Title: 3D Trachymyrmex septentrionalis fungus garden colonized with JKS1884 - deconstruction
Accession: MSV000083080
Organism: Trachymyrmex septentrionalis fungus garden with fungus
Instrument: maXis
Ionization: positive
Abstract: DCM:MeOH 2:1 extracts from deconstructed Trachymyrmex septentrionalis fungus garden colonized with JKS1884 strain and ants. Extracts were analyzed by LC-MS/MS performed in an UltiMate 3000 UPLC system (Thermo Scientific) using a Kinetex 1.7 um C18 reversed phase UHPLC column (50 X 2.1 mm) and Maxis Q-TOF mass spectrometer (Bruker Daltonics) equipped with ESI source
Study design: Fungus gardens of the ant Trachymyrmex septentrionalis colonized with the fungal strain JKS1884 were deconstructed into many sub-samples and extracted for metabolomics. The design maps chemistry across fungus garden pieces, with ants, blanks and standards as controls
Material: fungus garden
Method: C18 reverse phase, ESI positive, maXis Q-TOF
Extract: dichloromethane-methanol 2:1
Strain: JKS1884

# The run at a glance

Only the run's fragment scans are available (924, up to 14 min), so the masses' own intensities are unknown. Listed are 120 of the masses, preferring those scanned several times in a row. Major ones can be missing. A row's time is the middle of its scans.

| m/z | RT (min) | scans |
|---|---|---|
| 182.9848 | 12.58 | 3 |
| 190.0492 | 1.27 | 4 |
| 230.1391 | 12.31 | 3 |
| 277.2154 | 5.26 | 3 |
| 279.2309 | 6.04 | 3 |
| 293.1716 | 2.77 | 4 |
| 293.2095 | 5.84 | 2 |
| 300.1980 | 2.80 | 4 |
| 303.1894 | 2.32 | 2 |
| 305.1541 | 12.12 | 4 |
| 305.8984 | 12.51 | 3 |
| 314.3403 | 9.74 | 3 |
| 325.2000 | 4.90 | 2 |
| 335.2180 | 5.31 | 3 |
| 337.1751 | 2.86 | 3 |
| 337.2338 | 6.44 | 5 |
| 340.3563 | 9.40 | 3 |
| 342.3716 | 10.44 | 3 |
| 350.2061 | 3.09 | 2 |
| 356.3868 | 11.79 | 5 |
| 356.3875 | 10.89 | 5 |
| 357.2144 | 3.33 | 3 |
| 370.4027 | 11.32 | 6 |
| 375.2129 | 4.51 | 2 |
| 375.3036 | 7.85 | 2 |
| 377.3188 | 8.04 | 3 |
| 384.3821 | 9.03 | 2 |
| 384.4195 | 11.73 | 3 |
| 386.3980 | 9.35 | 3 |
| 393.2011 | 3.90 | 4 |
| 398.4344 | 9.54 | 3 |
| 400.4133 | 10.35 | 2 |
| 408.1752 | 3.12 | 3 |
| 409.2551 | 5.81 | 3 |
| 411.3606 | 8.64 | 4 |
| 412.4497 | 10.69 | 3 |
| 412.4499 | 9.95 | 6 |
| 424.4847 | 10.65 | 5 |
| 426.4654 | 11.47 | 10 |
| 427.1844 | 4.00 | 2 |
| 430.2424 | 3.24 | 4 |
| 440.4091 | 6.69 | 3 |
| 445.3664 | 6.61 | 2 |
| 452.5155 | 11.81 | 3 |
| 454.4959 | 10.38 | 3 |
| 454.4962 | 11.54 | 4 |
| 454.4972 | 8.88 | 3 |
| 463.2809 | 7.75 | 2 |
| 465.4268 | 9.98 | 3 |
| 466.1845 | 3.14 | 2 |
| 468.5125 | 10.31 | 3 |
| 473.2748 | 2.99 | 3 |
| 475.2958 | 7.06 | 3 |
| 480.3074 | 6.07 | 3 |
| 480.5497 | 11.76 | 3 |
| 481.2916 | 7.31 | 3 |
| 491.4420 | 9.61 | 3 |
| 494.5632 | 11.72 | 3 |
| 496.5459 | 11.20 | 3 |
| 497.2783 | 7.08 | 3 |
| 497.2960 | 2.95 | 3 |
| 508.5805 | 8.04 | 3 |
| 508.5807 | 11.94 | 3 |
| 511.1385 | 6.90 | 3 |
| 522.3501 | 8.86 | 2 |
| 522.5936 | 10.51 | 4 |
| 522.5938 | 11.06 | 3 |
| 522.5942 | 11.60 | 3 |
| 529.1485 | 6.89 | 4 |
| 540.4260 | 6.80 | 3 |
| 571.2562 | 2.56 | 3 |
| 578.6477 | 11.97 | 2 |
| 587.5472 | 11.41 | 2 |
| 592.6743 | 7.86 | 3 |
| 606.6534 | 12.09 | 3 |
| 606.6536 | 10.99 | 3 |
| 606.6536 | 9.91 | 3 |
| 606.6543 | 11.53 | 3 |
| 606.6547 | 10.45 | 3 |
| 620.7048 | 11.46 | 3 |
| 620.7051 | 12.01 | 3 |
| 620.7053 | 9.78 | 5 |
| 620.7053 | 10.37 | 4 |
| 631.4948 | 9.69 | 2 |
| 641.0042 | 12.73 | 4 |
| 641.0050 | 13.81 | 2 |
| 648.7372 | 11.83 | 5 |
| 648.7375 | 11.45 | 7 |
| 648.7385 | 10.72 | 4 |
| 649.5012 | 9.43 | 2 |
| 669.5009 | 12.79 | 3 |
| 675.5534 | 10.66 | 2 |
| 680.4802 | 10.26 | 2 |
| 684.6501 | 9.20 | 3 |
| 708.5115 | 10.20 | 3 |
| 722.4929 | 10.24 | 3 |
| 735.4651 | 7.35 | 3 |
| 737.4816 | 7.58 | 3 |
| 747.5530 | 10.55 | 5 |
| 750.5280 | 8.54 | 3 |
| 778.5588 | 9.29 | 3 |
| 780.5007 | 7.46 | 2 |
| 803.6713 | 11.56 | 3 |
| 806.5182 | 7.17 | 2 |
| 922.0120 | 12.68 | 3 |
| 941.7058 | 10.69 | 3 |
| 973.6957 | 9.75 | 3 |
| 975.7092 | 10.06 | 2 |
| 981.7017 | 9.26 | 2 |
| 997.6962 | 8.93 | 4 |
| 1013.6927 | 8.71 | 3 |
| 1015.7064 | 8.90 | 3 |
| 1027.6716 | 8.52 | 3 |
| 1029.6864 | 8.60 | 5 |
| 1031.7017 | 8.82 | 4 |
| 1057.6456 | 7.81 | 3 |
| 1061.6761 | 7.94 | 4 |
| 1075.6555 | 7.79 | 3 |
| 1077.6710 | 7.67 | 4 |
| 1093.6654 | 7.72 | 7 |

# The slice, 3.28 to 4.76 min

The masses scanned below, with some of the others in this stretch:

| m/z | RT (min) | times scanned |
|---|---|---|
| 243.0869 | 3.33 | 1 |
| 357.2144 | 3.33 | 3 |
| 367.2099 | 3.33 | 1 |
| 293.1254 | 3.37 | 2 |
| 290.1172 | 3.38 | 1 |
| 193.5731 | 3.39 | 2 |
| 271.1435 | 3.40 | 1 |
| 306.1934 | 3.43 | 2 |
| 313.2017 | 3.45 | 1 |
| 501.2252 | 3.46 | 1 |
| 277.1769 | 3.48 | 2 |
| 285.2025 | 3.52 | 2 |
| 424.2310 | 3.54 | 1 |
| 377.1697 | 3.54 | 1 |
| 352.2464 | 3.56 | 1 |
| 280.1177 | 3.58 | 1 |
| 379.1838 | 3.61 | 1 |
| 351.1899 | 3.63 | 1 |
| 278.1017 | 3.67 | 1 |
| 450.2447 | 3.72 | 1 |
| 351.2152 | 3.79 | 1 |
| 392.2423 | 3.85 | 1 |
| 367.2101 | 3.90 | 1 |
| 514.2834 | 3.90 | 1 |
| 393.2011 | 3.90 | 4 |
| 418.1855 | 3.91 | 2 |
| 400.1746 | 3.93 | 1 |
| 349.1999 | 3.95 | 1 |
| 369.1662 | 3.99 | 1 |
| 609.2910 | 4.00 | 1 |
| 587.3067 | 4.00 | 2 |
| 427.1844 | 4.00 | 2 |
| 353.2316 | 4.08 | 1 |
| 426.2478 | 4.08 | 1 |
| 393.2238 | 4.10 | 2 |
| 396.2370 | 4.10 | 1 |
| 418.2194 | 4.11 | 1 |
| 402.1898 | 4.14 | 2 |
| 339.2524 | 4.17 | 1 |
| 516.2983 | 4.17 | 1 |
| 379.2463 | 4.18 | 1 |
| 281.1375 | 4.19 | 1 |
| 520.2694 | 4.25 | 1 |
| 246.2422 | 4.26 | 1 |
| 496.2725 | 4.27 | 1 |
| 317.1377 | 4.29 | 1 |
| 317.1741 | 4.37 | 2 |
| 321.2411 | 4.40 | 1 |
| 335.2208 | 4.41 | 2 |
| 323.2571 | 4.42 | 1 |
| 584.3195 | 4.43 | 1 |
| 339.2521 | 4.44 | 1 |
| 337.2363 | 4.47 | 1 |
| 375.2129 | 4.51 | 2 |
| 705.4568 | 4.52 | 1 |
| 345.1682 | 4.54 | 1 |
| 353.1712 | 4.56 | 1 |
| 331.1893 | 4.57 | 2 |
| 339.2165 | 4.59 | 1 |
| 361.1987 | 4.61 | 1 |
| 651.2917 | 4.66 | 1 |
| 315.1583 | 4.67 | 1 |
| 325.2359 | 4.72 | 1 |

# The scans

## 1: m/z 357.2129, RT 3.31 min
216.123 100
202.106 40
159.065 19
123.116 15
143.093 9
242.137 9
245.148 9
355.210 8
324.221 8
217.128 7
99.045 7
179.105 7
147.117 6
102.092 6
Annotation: Ranked ion formulas (unconfirmed): C16H29N4O5+, score 0.30. Small ions: 147.117 C11H15+, 123.116 C9H15+.

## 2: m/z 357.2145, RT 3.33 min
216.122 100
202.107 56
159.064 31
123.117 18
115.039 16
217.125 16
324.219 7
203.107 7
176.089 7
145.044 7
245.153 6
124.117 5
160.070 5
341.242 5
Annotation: Reads as magnesium adduct ion (MgC17H34N2O2Cl+). Confidence 0.51.

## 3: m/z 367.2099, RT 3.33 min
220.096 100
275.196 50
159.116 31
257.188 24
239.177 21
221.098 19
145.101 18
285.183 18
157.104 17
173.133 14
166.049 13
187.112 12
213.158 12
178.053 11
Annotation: Best ion formula, uncertain: C20H31O6+. A better scan would help confirm this. Much of the strong signal is not assigned to this ion.

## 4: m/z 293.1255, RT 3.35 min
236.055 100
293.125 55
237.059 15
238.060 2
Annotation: Likely Quinolactacin A, CCC(C)C1N=C(O)c2c1n(C)c1ccccc1c2=O (C16H18N2O2, [M+Na]+). Confidence 0.74.
Possible structures for C16H18N2O2 [M+Na]+ (probability): Quinolactacin A, CCC(C)C1N=C(O)c2c1n(C)c1ccccc1c2=O (74%); Quinolactacin E, CC(C)CC1NC(=O)c2c1n(C)c1ccccc1c2=O (4%); something else (22%)
Peak assignments: 236.055 C12H9N2NaO2+•; 293.125 C16H18N2NaO2+ precursor

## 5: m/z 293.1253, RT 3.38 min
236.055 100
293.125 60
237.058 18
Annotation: Likely Quinolactacin A, CCC(C)C1N=C(O)c2c1n(C)c1ccccc1c2=O (C16H18N2O2, [M+Na]+). Confidence 0.74.
Possible structures for C16H18N2O2 [M+Na]+ (probability): Quinolactacin A, CCC(C)C1N=C(O)c2c1n(C)c1ccccc1c2=O (74%); Quinolactacin E, CC(C)CC1NC(=O)c2c1n(C)c1ccccc1c2=O (4%); something else (22%)
Peak assignments: 236.055 C12H9N2NaO2+•; 293.125 C16H18N2NaO2+ precursor

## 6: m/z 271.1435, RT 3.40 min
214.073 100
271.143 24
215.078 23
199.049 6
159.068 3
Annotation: Comes out with scan 4, and the two masses fit one molecule, C16H18N2O2, as [M+Na]+ there and [M+H]+ here. Level 2: Quinolactacin A | C16H18N2O2 | [M+H]+ | CCC(C)C1NC(=O)c2c1n(C)c1ccccc1c2=O.
Peak assignments: 199.049 C11H7N2O2+; 214.073 C12H10N2O2+•; 271.143 C16H19N2O2+ precursor

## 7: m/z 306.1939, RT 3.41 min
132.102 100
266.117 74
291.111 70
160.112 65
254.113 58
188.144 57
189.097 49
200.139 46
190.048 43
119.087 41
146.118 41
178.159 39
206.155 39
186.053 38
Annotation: Small ions: 160.112 C11H14N+, 146.118 C7H16NO2+, 132.102 C6H14NO2+.

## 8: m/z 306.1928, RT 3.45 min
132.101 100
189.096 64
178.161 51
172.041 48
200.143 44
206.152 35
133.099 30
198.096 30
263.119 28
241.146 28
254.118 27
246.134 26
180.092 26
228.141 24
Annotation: Not annotated.

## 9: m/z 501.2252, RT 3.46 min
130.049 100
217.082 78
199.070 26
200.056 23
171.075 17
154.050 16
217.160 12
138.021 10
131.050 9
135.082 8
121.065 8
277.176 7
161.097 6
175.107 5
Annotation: Small ions: 154.050 C7H8NO3+, 130.049 C5H8NO3+, 121.065 C8H9O+.

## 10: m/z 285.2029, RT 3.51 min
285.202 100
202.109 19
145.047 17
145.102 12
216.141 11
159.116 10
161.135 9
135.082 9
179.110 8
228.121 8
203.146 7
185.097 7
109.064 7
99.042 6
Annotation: Unknown.

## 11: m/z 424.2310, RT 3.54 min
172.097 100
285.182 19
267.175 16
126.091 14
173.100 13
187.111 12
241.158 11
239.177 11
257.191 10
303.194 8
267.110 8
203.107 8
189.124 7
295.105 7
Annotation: Best ion formula, uncertain: C22H34NO7+.

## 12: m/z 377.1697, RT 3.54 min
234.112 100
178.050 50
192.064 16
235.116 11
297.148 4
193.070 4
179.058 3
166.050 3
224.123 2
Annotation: C19H25N2O6+; most likely C19H24N2O6 as [M+H]+. No structure assigned. Confidence 0.84. Class: Carboxylic acids and derivatives.
Possible structures for C19H24N2O6 [M+H]+ (probability): CC(C)CC(C(=O)N1CCCC1C(=O)O)N1Cc2c(O)cc(O)cc2C1=O (in silico) (18%); something else (82%)
Peak assignments: 178.050 C9H8NO3+; 192.064 C10H10NO3+; 234.112 C13H16NO3+

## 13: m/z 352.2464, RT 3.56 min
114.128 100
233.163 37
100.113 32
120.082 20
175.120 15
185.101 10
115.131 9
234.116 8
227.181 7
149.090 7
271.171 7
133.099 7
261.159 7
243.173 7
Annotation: Best ion formula, uncertain: C20H34NO4+. A better scan would help confirm this. Confidence 0.77.
Peak assignments: 243.173 C17H23O+

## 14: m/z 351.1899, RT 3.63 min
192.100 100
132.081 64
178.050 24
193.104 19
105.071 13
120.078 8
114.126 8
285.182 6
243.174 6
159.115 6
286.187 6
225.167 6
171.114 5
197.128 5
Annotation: Best ion formula, uncertain: C18H27N2O5+. Confidence 0.58.
Possible structures for C18H26N2O5 [M+H]+ (probability): CC(C)CC(NC(=O)C(Cc1ccccc1)NCCC(=O)O)C(=O)O (31%); something else (69%)
Peak assignments: 132.081 C9H10N+; 159.115 C12H15+; 178.050 C9H8NO3+; 192.100 C11H14NO2+; 197.128 C10H17N2O2+; 243.174 C17H23O+

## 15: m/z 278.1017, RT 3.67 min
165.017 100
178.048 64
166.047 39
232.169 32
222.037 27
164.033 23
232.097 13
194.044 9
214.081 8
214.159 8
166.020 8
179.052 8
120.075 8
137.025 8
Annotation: Best ion formula, uncertain: C14H16NO5+. A better scan would help confirm this. Much of the strong signal is not assigned to this ion.

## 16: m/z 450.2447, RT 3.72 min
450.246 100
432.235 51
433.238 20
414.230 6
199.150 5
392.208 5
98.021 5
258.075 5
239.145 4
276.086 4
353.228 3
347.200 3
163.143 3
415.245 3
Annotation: Best ion formula, uncertain: C22H37NNaO7+. A better scan would help confirm this. Confidence 0.78.
Peak assignments: 98.021 C2H5NNaO2+; 353.228 C18H34NaO5+; 432.235 C22H35NNaO6+; 450.246 C22H37NNaO7+ precursor

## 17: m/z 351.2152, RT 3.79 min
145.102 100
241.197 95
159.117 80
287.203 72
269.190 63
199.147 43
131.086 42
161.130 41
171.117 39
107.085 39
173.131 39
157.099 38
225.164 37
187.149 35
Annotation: C20H31O5+; most likely C20H30O5 as [M+H]+. No structure assigned.

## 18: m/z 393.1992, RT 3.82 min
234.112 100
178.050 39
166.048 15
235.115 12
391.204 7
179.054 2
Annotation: Best ion formula, uncertain: C20H29N2O6+. Confidence 0.66.
Peak assignments: 166.048 C8H8NO3+; 178.050 C9H8NO3+; 234.112 C13H16NO3+

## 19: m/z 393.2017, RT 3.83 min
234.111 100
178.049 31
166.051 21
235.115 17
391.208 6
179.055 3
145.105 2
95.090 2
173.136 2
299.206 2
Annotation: Best ion formula, uncertain: C20H29N2O6+. Confidence 0.66.
Peak assignments: 178.049 C9H8NO3+; 234.111 C13H16NO3+

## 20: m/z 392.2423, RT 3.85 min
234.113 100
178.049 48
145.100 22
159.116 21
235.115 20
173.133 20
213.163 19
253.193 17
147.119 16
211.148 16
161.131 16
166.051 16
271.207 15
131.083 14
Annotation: Best ion formula, uncertain: C22H34NO5+. A better scan would help confirm this.

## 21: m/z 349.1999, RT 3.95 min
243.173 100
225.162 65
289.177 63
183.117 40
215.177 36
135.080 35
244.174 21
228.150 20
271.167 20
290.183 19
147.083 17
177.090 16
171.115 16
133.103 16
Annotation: C20H29O5+; most likely C20H28O5 as [M+H]+. No structure assigned.

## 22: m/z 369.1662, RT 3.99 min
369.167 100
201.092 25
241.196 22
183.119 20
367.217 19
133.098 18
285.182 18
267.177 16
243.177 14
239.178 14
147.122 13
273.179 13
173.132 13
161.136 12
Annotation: Best ion formula, uncertain: C20H26NaO5+.

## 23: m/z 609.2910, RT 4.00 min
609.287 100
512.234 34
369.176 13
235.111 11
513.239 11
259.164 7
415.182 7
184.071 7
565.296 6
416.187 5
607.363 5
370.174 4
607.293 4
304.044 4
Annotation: C30H42N4NaO8+; most likely C30H42N4O8 as [M+Na]+. No structure assigned. A better scan would help confirm this. Confidence 0.79.
Peak assignments: 184.071 C7H10N3O3+; 235.111 C17H15O+; 259.164 C12H23N2O4+; 304.044 C14H10NO7+; 565.296 C29H42N4NaO6+; 609.287 C30H42N4NaO8+ precursor

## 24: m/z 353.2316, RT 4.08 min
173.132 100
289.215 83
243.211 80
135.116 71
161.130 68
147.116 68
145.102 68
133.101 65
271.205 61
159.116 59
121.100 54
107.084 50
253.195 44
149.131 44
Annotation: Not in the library, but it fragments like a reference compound (C=CC1(C)CC(O)C2(CCC3C(C)(C(=O)O)CCCC3(C)C2=O)C1) offset by +18.0106 = +H2O. That gives C20H33O5+. The link is tentative.
Peak assignments: 107.084 C8H11+; 121.100 C9H13+; 133.101 C10H13+; 135.116 C10H15+; 145.102 C11H13+; 147.116 C11H15+; 149.131 C11H17+; 159.116 C12H15+; 173.132 C13H17+; 243.211 C18H27+; 253.195 C19H25+; 271.205 C19H27O+; 289.215 C19H29O2+

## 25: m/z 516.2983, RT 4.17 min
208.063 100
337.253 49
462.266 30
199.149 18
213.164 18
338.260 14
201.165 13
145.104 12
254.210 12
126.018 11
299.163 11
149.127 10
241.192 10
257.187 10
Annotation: Tentative: Taurocholic acid (C26H45NO7S, [M+H]+), CC(CCC(=O)NCCS(=O)(=O)O)C1CCC2C3C(O)CC4CC(O)CCC4(C)C3CC(O)C12C, or a close isomer. Alternative with the same formula: CC(CCC(=O)NCCS(=O)(=O)O)C1C(O)CC2C3C(O)CC4CC(O)CCC4(C)C3CCC21C.
Peak assignments: 126.018 C5H4NO3+; 145.104 C8H17S+; 208.063 C7H14NO4S+; 213.164 C16H21+; 337.253 C24H33O+; 338.260 C24H34O+•; 462.266 C26H40NO4S+

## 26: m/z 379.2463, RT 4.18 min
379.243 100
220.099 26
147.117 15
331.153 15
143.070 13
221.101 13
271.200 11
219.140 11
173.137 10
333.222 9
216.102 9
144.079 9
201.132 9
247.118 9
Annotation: Small ions: 147.117 C11H15+, 143.070 C7H11O3+.

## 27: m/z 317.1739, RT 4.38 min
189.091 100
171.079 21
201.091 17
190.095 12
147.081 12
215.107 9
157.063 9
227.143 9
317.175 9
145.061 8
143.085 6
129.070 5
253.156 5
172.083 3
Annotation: C19H25O4+; most likely C19H24O4 as [M+H]+. No structure assigned. Confidence 0.98.
Peak assignments: 129.070 C10H9+; 143.085 C11H11+; 147.081 C10H11O+; 171.079 C12H11O+; 189.091 C12H13O2+; 201.091 C13H13O2+; 215.107 C14H15O2+; 227.143 C16H19O+; 317.175 C19H25O4+ precursor

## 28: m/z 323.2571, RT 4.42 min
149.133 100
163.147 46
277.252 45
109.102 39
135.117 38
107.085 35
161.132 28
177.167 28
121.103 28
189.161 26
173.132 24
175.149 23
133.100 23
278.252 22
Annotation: Ion formula C20H35O3+; adduct and structure open.

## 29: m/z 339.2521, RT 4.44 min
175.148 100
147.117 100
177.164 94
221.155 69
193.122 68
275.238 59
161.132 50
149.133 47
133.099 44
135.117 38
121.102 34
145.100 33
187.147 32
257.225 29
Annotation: C20H35O4+; most likely C20H34O4 as [M+H]+. No structure assigned. Confidence 0.97.
Peak assignments: 135.117 C10H15+; 145.100 C11H13+; 147.117 C11H15+; 149.133 C11H17+; 161.132 C12H17+; 175.148 C13H19+; 193.122 C12H17O2+; 257.225 C19H29+

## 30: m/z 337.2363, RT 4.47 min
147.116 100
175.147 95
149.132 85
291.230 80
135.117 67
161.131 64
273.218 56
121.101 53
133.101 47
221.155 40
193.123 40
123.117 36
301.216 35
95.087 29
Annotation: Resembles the [M+H-H2O]+ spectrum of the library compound (CC(=CCO)CCC1C(C)(O)CCC2C(C)(C(=O)O)CCCC12C, m/z 321.2424); the precursor differs by +O. That gives C20H33O4+. The link is tentative.
Peak assignments: 121.101 C9H13+; 123.117 C9H15+; 133.101 C10H13+; 135.117 C10H15+; 147.116 C11H15+; 149.132 C11H17+; 161.131 C12H17+; 175.147 C13H19+; 291.230 C19H31O2+; 301.216 C20H29O2+

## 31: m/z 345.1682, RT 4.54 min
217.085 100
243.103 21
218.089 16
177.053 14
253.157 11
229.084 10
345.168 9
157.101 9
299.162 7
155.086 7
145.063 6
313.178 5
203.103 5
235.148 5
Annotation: C20H25O5+; most likely C20H24O5 as [M+H]+. No structure assigned. Confidence 0.97.
Possible structures for C20H24O5 [M+H]+ (probability): CC(C(=O)O)c1ccc2c(c1)C(=O)CC1C(C)(C(=O)O)CCCC21C (in silico) (19%); CC1(C(=O)O)CCCC2(C)C3=C(CCC12)C(=O)C1=C(CC3)C(=O)OC1 (5%); something else (76%)
Peak assignments: 155.086 C12H11+; 157.101 C12H13+; 217.085 C13H13O3+; 229.084 C14H13O3+; 235.148 C18H19+; 253.157 C18H21O+; 299.162 C19H23O3+; 345.168 C20H25O5+ precursor

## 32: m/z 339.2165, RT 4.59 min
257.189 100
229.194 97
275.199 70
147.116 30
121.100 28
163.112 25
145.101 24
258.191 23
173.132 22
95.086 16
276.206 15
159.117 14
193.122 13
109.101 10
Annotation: C19H31O5+; most likely C19H30O5 as [M+H]+. No structure assigned. Confidence 0.98.
Peak assignments: 95.086 C7H11+; 109.101 C8H13+; 121.100 C9H13+; 145.101 C11H13+; 147.116 C11H15+; 173.132 C13H17+; 193.122 C12H17O2+; 229.194 C17H25+; 257.189 C18H25O+; 275.199 C18H27O2+; 276.206 C18H28O2+•

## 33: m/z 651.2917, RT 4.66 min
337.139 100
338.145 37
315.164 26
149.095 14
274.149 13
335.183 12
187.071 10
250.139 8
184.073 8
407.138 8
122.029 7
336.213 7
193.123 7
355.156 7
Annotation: Tentatively CC(=O)c1ccc2c(c1)C(=O)CC1C(C)(C(=O)O)CCCC21C (C19H22O4, [2M+Na]+). This ion alone may not settle the call. Confidence 0.55.
Peak assignments: 149.095 C10H13O+; 193.123 C12H17O2+; 337.139 C19H22NaO4+

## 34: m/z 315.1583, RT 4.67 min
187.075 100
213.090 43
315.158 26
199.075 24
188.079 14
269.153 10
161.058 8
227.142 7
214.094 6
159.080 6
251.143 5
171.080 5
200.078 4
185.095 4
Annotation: Elutes with scan 33, and together they fit one molecule, C19H22O4, as [2M+Na]+ there and [M+H]+ here. Tentatively CC(=O)c1ccc2c(c1)C(=O)CC1C(C)(C(=O)O)CCCC21C (C19H22O4, [M+H]+). Confidence 0.60.
Possible structures for C19H22O4 [M+H]+ (probability): CC(=O)c1ccc2c(c1)C(=O)CC1C(C)(C(=O)O)CCCC21C (60%); something else (40%)
Peak assignments: 159.080 C11H11O+; 171.080 C12H11O+; 187.075 C12H11O2+; 199.075 C13H11O2+; 213.090 C14H13O2+; 227.142 C16H19O+; 251.143 C18H19O+; 269.153 C18H21O2+; 315.158 C19H23O4+ precursor

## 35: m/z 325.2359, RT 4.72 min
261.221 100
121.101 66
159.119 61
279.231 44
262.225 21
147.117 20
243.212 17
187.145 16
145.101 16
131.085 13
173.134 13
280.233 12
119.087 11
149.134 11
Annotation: Losses from the precursor: CH2O2 to 279.231. Small ions: 121.101 C9H13+.

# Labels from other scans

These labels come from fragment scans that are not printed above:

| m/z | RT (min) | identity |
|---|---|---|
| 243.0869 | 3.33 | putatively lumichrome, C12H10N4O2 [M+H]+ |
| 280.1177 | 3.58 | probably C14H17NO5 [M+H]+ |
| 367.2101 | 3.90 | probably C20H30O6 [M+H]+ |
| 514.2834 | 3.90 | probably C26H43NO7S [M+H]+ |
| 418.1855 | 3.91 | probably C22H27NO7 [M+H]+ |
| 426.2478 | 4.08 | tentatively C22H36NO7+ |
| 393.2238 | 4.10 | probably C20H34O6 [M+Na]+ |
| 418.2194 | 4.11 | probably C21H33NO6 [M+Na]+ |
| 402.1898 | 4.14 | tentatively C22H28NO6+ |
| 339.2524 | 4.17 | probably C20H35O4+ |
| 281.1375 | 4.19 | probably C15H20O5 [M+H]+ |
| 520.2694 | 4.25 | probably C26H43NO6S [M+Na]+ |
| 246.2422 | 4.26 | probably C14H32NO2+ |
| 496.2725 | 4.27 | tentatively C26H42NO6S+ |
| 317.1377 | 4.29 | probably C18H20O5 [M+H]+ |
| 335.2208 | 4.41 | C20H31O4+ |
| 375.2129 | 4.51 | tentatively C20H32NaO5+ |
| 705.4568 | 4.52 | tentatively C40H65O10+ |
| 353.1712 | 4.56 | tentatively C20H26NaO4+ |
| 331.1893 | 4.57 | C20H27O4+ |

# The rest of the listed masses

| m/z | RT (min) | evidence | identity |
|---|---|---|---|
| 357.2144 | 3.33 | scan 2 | probably a magnesium adduct ion |
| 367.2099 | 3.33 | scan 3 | tentatively C20H31O6+ (the spectrum may be mixed) |
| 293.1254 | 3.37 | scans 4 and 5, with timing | probably [M+Na]+ of the molecule that gives 271.1435 (putatively Quinolactacin A) |
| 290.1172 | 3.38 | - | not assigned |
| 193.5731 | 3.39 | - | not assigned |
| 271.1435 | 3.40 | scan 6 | putatively Quinolactacin A, C16H18N2O2 [M+H]+ |
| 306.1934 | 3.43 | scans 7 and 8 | not assigned |
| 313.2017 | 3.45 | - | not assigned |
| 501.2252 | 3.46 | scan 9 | not assigned |
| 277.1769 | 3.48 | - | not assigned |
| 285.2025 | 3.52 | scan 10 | not assigned |
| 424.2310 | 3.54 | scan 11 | tentatively C22H34NO7+ |
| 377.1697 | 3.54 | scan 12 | probably C19H24N2O6 [M+H]+ |
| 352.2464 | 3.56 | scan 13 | tentatively C20H34NO4+ |
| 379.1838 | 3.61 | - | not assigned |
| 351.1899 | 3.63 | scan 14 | tentatively C18H27N2O5+ |
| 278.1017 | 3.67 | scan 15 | tentatively C14H16NO5+ (the spectrum may be mixed) |
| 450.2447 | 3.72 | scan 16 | tentatively C22H37NNaO7+ |
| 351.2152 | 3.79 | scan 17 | probably C20H30O5 [M+H]+ |
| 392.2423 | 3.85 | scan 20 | tentatively C22H34NO5+ |
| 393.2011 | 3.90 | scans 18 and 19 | tentatively C20H29N2O6+ |
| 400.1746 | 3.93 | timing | probably [M+H-H2O]+ of the molecule that gives 418.1855 (C22H27NO7) |
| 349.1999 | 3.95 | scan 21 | probably C20H28O5 [M+H]+ |
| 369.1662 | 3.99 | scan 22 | tentatively C20H26NaO5+ |
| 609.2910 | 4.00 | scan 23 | probably C30H42N4O8 [M+Na]+ |
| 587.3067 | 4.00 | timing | probably [M+H]+ of the molecule that gives 609.2910 (C30H42N4O8) |
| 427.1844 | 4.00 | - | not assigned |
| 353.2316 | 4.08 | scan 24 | C20H33O5+ |
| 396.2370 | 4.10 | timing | probably [M+H]+ of the molecule that gives 418.2194 (C21H33NO6) |
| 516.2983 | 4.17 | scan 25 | tentatively Taurocholic acid or an isomer, C26H45NO7S [M+H]+ |
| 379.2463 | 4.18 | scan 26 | not assigned |
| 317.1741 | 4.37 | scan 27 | probably C19H24O4 [M+H]+ |
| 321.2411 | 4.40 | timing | probably [M+H-H2O]+ of the molecule that gives 339.2521 (C20H34O4) |
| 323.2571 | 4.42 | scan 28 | probably C20H35O3+ |
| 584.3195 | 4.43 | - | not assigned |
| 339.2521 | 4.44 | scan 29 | probably C20H34O4 [M+H]+ |
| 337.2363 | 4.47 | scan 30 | C20H33O4+ |
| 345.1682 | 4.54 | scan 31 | probably C20H24O5 [M+H]+ |
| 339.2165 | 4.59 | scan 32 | probably C19H30O5 [M+H]+ |
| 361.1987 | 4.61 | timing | probably [M+Na]+ of the molecule that gives 339.2165 (C19H30O5) |
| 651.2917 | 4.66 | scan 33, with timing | probably [2M+Na]+ of the molecule that gives 315.1583 (tentatively CC(=O)c1ccc2c(c1)C(=O)CC1C(C)(C(=O)O)CCCC21C) |
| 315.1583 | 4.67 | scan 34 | tentatively CC(=O)c1ccc2c(c1)C(=O)CC1C(C)(C(=O)O)CCCC21C, C19H22O4 [M+H]+ |
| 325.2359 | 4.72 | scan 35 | not assigned |

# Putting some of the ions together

- At 3.40 min, 2 masses probably come from one molecule, putatively Quinolactacin A (C16H18N2O2): 271.1435 [M+H]+ and 293.1254 [M+Na]+.
- At 3.91 min, 2 masses probably come from one molecule, C22H27NO7: 418.1855 [M+H]+ and 400.1746 [M+H-H2O]+.
- At 4.00 min, 2 masses probably come from one molecule, C30H42N4O8: 609.2910 [M+Na]+ and 587.3067 [M+H]+.
- At 4.11 min, 2 masses probably come from one molecule, C21H33NO6: 418.2194 [M+Na]+ and 396.2370 [M+H]+.
- At 4.44 min, 2 masses probably come from one molecule, C20H34O4: 339.2521 [M+H]+ and 321.2411 [M+H-H2O]+.
- At 4.59 min, 2 masses probably come from one molecule, C19H30O5: 339.2165 [M+H]+ and 361.1987 [M+Na]+.
- At 4.67 min, 2 masses probably come from one molecule, tentatively CC(=O)c1ccc2c(c1)C(=O)CC1C(C)(C(=O)O)CCCC21C (C19H22O4): 315.1583 [M+H]+ and 651.2917 [2M+Na]+.